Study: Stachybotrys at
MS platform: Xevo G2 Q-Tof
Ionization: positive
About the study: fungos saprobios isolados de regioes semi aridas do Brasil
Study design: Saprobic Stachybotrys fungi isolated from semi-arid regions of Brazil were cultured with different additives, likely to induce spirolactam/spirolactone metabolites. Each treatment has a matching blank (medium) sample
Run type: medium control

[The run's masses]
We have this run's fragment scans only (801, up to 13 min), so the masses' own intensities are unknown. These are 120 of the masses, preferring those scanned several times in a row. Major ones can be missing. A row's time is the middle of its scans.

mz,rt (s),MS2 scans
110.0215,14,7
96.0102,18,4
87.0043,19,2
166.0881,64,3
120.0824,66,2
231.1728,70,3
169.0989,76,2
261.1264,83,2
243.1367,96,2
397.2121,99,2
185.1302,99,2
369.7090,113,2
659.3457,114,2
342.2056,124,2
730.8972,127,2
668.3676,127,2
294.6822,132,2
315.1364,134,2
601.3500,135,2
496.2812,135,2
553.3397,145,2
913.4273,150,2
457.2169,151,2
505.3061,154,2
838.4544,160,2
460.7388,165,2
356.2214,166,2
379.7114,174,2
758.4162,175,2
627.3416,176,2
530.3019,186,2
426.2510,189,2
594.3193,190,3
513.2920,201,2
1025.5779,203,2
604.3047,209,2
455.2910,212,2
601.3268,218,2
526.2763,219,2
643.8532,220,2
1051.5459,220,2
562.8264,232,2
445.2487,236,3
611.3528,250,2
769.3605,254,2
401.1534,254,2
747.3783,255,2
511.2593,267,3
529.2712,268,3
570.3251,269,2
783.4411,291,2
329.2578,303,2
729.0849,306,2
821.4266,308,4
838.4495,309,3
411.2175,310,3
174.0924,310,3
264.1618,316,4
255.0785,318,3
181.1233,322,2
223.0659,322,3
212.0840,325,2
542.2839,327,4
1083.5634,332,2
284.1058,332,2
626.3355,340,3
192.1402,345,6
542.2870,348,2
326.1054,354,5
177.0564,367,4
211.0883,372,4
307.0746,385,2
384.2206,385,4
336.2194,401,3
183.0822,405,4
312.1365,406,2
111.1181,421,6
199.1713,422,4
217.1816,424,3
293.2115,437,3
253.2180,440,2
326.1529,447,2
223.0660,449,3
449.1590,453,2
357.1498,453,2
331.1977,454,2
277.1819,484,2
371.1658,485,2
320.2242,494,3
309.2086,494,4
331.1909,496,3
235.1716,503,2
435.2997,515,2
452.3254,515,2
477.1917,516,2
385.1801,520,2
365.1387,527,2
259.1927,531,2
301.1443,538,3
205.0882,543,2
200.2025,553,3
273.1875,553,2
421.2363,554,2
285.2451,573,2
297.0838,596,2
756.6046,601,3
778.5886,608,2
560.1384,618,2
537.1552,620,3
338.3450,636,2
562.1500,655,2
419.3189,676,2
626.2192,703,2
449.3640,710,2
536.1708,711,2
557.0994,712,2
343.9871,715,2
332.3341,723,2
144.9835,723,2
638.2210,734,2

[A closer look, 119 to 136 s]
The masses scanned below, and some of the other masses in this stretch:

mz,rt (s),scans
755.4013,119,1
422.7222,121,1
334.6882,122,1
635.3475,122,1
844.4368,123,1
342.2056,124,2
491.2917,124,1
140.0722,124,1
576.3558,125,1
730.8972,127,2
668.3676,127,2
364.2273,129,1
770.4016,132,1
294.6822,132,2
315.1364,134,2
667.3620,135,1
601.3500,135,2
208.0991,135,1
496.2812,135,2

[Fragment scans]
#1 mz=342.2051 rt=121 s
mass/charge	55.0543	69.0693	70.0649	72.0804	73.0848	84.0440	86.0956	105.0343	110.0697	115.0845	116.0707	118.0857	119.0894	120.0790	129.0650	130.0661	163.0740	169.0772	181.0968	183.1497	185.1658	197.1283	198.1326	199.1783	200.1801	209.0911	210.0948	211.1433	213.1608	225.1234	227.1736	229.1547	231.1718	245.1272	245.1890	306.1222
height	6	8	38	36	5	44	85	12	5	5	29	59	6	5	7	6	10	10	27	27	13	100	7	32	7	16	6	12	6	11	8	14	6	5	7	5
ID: C16H28N3O5+; most likely C16H27N3O5 as [M+H]+. No structure assigned.
Annotated peaks:
  55.0543: C4H7+
  69.0693: C5H9+
  70.0649: C4H8N+
  72.0804: C4H10N+
  84.0440: C4H6NO+
  86.0956: C5H12N+
  105.0343: C7H5O+
  116.0707: C5H10NO2+
  118.0857: C5H12NO2+
  129.0650: C5H9N2O2+
  130.0661: C9H8N+
  181.0968: C9H13N2O2+
  183.1497: C10H19N2O+
  185.1658: C10H21N2O+
  197.1283: C10H17N2O2+
  209.0911: C10H13N2O3+
  211.1433: C11H19N2O2+
  213.1608: C11H21N2O2+
  225.1234: C11H17N2O3+
  227.1736: C12H23N2O2+
  229.1547: C11H21N2O3+
  245.1272: C14H17N2O2+

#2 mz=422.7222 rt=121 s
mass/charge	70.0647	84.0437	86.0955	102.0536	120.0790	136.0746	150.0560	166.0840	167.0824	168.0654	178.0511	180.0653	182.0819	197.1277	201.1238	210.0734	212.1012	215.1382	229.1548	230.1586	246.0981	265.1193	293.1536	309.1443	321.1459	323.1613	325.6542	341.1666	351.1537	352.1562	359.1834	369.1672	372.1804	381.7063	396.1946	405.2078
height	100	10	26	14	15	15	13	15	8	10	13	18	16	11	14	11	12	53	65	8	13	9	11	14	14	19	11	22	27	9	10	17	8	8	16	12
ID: Fragments with one fitting formula: 86.0955 C5H12N+, 84.0437 C4H6NO+, 70.0647 C4H8N+. Possible markers: 86.0955 (leucine or isoleucine immonium), 70.0647 (proline immonium). No formula scored well. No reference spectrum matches.

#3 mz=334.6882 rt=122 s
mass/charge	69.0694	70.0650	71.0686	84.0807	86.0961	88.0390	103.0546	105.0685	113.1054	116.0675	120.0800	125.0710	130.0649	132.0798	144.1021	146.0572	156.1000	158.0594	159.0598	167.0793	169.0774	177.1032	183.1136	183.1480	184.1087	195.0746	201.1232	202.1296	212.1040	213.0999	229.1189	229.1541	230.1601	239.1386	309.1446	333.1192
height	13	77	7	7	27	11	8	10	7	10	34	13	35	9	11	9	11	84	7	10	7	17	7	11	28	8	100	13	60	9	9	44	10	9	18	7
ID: Fragments with one fitting formula: 130.0649 C9H8N+, 120.0800 C8H10N+, 103.0546 C8H7+, 88.0390 C3H6NO2+, 86.0961 C5H12N+, 84.0807 C5H10N+, 70.0650 C4H8N+, 69.0694 C5H9+. Possible markers: 130.0649 (indole methylene), 120.0800 (phenylalanine immonium), 86.0961 (leucine or isoleucine immonium). No formula scored well. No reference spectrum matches.

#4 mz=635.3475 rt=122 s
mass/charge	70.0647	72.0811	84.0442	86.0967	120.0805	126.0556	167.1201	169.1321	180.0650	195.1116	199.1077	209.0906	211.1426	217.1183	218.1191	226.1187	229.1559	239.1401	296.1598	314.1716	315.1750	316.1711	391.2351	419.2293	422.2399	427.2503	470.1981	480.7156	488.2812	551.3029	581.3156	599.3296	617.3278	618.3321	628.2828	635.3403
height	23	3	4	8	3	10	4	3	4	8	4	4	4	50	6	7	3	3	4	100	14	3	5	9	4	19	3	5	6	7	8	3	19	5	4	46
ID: C30H47N6O9+; most likely C30H46N6O9 as [M+H]+. No structure assigned.
Structure candidates for C30H46N6O9 [M+H]+, most likely first:
  CC(C)CC(NC(=O)C1CCCN1C(=O)C1CCC(=O)N1)C(=O)N1CCCC1C(=O)N1CCCC1C(=O)NC(C(=O)O)C(C)O (in silico): 0.13
  CCC(C)C(NC(=O)C1CCCN1C(=O)C1CCC(=O)N1)C(=O)N1CCCC1C(=O)N1CCCC1C(=O)NC(C(=O)O)C(C)O (in silico): 0.03
  not listed: 0.84
Annotated peaks:
  70.0647: C4H8N+
  84.0442: C4H6NO+
  86.0967: C5H12N+
  126.0556: C6H8NO2+
  199.1077: C9H15N2O3+
  226.1187: C10H16N3O3+
  296.1598: C14H22N3O4+
  314.1716: C14H24N3O5+
  581.3156: C28H45N4O9+ (loss of C2H2N2)
  617.3278: C30H45N6O8+ (loss of H2O)
  635.3403: precursor

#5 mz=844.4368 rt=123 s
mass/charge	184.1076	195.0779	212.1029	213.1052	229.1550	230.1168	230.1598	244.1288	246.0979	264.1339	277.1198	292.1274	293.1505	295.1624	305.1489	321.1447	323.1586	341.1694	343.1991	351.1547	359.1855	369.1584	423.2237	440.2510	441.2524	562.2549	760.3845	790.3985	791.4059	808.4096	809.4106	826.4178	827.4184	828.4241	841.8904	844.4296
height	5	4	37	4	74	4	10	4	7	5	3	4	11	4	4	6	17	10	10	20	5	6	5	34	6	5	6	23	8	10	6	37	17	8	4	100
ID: Losses from the precursor: H2O to 826.4178, 2 H2O to 808.4096, 3 H2O to 790.3985. No formula scored well. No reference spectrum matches.

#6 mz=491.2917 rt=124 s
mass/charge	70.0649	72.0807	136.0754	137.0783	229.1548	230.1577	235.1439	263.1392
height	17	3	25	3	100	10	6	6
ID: The ion is C25H39N4O6+. Likely class: Carboxylic acids and derivatives.
Annotated peaks:
  70.0649: C4H8N+
  136.0754: C8H10NO+
  229.1548: C11H21N2O3+
  235.1439: C13H19N2O2+
  263.1392: C14H19N2O3+

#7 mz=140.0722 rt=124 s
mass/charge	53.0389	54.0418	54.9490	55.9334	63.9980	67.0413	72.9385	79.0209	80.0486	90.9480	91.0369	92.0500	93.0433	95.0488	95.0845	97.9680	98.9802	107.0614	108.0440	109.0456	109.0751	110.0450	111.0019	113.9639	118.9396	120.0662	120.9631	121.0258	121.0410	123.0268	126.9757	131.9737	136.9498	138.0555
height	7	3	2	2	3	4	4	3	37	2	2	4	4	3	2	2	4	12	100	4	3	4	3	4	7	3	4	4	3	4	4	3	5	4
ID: C7H10NO2+; most likely C7H9NO2 as [M+H]+. No structure assigned.
Structure candidates for C7H9NO2 [M+H]+, most likely first:
  5-(methoxymethyl)-1h-pyrrole-2-carbaldehyde, COCc1ccc(C=O)[nH]1: 0.17
  methyl 1,4-dihydropyridine-3-carboxylate, COC(=O)C1=CNC=CC1: 0.04
  not listed: 0.79
Annotated peaks:
  53.0389: C4H5+ (loss of C3H5NO2)
  80.0486: C5H6N+ (loss of C2H4O2)
  108.0440: C6H6NO+ (loss of CH4O)

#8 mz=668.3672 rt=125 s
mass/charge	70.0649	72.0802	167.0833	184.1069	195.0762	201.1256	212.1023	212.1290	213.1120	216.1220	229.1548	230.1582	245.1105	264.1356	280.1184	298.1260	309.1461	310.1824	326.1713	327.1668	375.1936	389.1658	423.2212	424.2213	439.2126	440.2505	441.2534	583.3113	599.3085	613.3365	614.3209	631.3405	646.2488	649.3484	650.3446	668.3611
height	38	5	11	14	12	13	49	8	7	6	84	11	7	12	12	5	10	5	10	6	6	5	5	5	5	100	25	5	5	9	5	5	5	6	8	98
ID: C30H50N7O10+; most likely C30H49N7O10 as [M+H]+. No structure assigned.
Annotated peaks:
  70.0649: C4H8N+
  72.0802: C4H10N+
  184.1069: C8H14N3O2+
  195.0762: C9H11N2O3+
  201.1256: C12H15N3+•
  212.1023: C9H14N3O3+
  212.1290: C11H18NO3+
  216.1220: C10H18NO4+
  229.1548: C11H21N2O3+
  245.1105: C5H17N4O7+
  310.1824: C9H24N7O5+
  375.1936: C20H27N2O5+
  389.1658: C15H25N4O8+
  424.2213: C19H30N5O6+
  439.2126: C15H31N6O9+
  668.3611: precursor

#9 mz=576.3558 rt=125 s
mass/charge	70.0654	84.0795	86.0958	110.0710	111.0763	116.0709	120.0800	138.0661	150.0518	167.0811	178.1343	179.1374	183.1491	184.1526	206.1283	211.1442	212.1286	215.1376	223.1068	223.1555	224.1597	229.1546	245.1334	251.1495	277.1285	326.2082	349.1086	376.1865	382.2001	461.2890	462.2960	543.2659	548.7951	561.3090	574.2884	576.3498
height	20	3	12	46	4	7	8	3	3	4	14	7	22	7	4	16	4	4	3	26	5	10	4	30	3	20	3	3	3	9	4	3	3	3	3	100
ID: C28H46N7O6+; most likely C28H45N7O6 as [M+H]+. No structure assigned.
Annotated peaks:
  70.0654: C4H8N+
  86.0958: C5H12N+
  110.0710: C5H8N3+
  116.0709: C5H10NO2+
  120.0800: C8H10N+
  138.0661: C6H8N3O+
  167.0811: C8H11N2O2+
  178.1343: C10H16N3+
  183.1491: C10H19N2O+
  206.1283: C11H16N3O+
  211.1442: C11H19N2O2+
  212.1286: C11H18NO3+
  223.1068: C11H15N2O3+
  223.1555: C11H19N4O+
  229.1546: C11H21N2O3+
  245.1334: C19H17+
  277.1285: C13H17N4O3+
  376.1865: C19H26N3O5+
  382.2001: C23H28NO4+
  576.3498: precursor

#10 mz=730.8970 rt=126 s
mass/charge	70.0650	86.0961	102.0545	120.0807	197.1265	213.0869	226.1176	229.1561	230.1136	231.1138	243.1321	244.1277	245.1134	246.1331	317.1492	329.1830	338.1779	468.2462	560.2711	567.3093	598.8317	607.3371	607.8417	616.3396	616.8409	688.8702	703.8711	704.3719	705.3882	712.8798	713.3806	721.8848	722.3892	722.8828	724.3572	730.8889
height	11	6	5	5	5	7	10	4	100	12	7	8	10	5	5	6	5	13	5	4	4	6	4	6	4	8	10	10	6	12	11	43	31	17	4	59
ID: Losses from the precursor: H2O to 712.8798. Fragments with one fitting formula: 120.0807 C8H10N+, 86.0961 C5H12N+, 70.0650 C4H8N+. No formula scored well. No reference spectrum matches.

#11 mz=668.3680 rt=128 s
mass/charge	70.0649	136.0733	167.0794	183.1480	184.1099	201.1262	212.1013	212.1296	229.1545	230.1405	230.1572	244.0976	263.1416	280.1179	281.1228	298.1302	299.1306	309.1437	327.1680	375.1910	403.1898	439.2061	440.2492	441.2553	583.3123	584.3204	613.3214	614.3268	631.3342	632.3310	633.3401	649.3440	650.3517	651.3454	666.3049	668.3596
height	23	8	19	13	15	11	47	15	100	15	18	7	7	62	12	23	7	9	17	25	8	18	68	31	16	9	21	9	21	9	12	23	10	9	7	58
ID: C30H50N7O10+; most likely C30H49N7O10 as [M+H]+. No structure assigned. A better scan would help confirm this.
Annotated peaks:
  70.0649: C4H8N+
  212.1296: C14H16N2+•
  229.1545: C11H21N2O3+
  230.1405: C12H16N5+
  244.0976: C14H14NO3+
  375.1910: C20H27N2O5+
  631.3342: C30H45N7O8+•
  649.3440: C30H47N7O9+•
  650.3517: C30H48N7O9+ (loss of H2O)
  668.3596: precursor

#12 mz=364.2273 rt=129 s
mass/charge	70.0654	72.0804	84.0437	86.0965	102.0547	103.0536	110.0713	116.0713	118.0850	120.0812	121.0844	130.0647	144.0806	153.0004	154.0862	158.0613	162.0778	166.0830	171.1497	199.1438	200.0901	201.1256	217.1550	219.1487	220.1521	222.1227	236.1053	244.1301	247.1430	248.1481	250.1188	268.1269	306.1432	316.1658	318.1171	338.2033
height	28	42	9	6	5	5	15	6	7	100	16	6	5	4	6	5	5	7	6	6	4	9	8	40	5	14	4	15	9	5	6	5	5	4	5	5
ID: [M+H]+ of C19H29N3O4; a weak lead is Val-Phe-Val, CC(C)C(N)C(=O)NC(Cc1ccccc1)C(=O)NC(C(=O)O)C(C)C or something close to it.
Annotated peaks:
  70.0654: C4H8N+
  72.0804: C4H10N+
  84.0437: C4H6NO+
  86.0965: C5H12N+
  102.0547: C4H8NO2+
  103.0536: C8H7+
  110.0713: C5H8N3+
  116.0713: C5H10NO2+
  118.0850: C5H12NO2+
  120.0812: C8H10N+
  130.0647: C9H8N+
  144.0806: C10H10N+
  154.0862: C8H12NO2+
  166.0830: C4H12N3O4+
  171.1497: C9H19N2O+
  199.1438: C10H19N2O2+
  217.1550: C10H21N2O3+
  219.1487: C13H19N2O+
  222.1227: C11H16N3O2+
  236.1053: C16H14NO+
  244.1301: C10H18N3O4+
  247.1430: C14H19N2O2+
  250.1188: C12H16N3O3+
  306.1432: C15H20N3O4+ (loss of C4H10)

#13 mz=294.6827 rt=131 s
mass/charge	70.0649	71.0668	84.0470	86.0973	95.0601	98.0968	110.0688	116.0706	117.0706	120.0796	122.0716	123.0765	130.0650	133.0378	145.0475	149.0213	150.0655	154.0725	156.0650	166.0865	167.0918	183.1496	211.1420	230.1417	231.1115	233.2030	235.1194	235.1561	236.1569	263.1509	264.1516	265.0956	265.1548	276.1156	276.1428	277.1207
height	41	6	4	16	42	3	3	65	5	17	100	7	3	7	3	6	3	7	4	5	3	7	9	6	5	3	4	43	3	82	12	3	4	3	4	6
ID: Fragments with one fitting formula: 86.0973 C5H12N+, 70.0649 C4H8N+. Possible markers: 86.0973 (leucine or isoleucine immonium), 70.0649 (proline immonium). No formula scored well. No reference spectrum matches.

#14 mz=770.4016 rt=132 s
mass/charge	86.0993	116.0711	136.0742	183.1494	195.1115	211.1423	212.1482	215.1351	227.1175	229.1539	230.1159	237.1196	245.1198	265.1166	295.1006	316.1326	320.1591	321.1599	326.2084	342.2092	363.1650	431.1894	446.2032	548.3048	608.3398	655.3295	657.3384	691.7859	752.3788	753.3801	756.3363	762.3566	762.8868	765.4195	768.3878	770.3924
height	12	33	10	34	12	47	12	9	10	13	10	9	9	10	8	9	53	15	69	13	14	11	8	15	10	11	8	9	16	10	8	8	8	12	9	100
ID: Losses from the precursor: C6H10O5 to 608.3398. Fragments with one fitting formula: 116.0711 C5H10NO2+. No formula scored well. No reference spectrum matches.

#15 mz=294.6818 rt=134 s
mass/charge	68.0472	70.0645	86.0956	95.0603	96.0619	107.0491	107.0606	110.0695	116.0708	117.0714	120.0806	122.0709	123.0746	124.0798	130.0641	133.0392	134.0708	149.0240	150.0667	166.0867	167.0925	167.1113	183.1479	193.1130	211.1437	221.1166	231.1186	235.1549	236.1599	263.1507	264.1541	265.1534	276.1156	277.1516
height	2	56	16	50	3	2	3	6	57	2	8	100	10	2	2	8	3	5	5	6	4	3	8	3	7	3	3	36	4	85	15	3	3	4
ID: Fragments with one fitting formula: 86.0956 C5H12N+, 70.0645 C4H8N+. Possible markers: 86.0956 (leucine or isoleucine immonium), 70.0645 (proline immonium). No formula scored well. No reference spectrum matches.

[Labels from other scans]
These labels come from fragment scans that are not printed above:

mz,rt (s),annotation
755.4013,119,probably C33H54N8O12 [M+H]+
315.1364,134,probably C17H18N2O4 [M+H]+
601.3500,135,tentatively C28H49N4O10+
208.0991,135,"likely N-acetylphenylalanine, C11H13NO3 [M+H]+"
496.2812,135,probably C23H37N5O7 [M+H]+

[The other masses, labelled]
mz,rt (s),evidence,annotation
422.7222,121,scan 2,unassigned
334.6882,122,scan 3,unassigned
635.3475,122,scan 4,probably C30H46N6O9 [M+H]+
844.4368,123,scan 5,unassigned
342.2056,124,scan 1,probably C16H27N3O5 [M+H]+
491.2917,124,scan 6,C25H39N4O6+
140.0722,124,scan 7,probably C7H9NO2 [M+H]+
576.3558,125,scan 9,probably C28H45N7O6 [M+H]+
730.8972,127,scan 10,unassigned
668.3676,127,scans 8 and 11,probably C30H49N7O10 [M+H]+
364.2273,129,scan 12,"tentatively Val-Phe-Val or an isomer, C19H29N3O4 [M+H]+"
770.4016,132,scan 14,unassigned
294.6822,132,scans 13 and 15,unassigned
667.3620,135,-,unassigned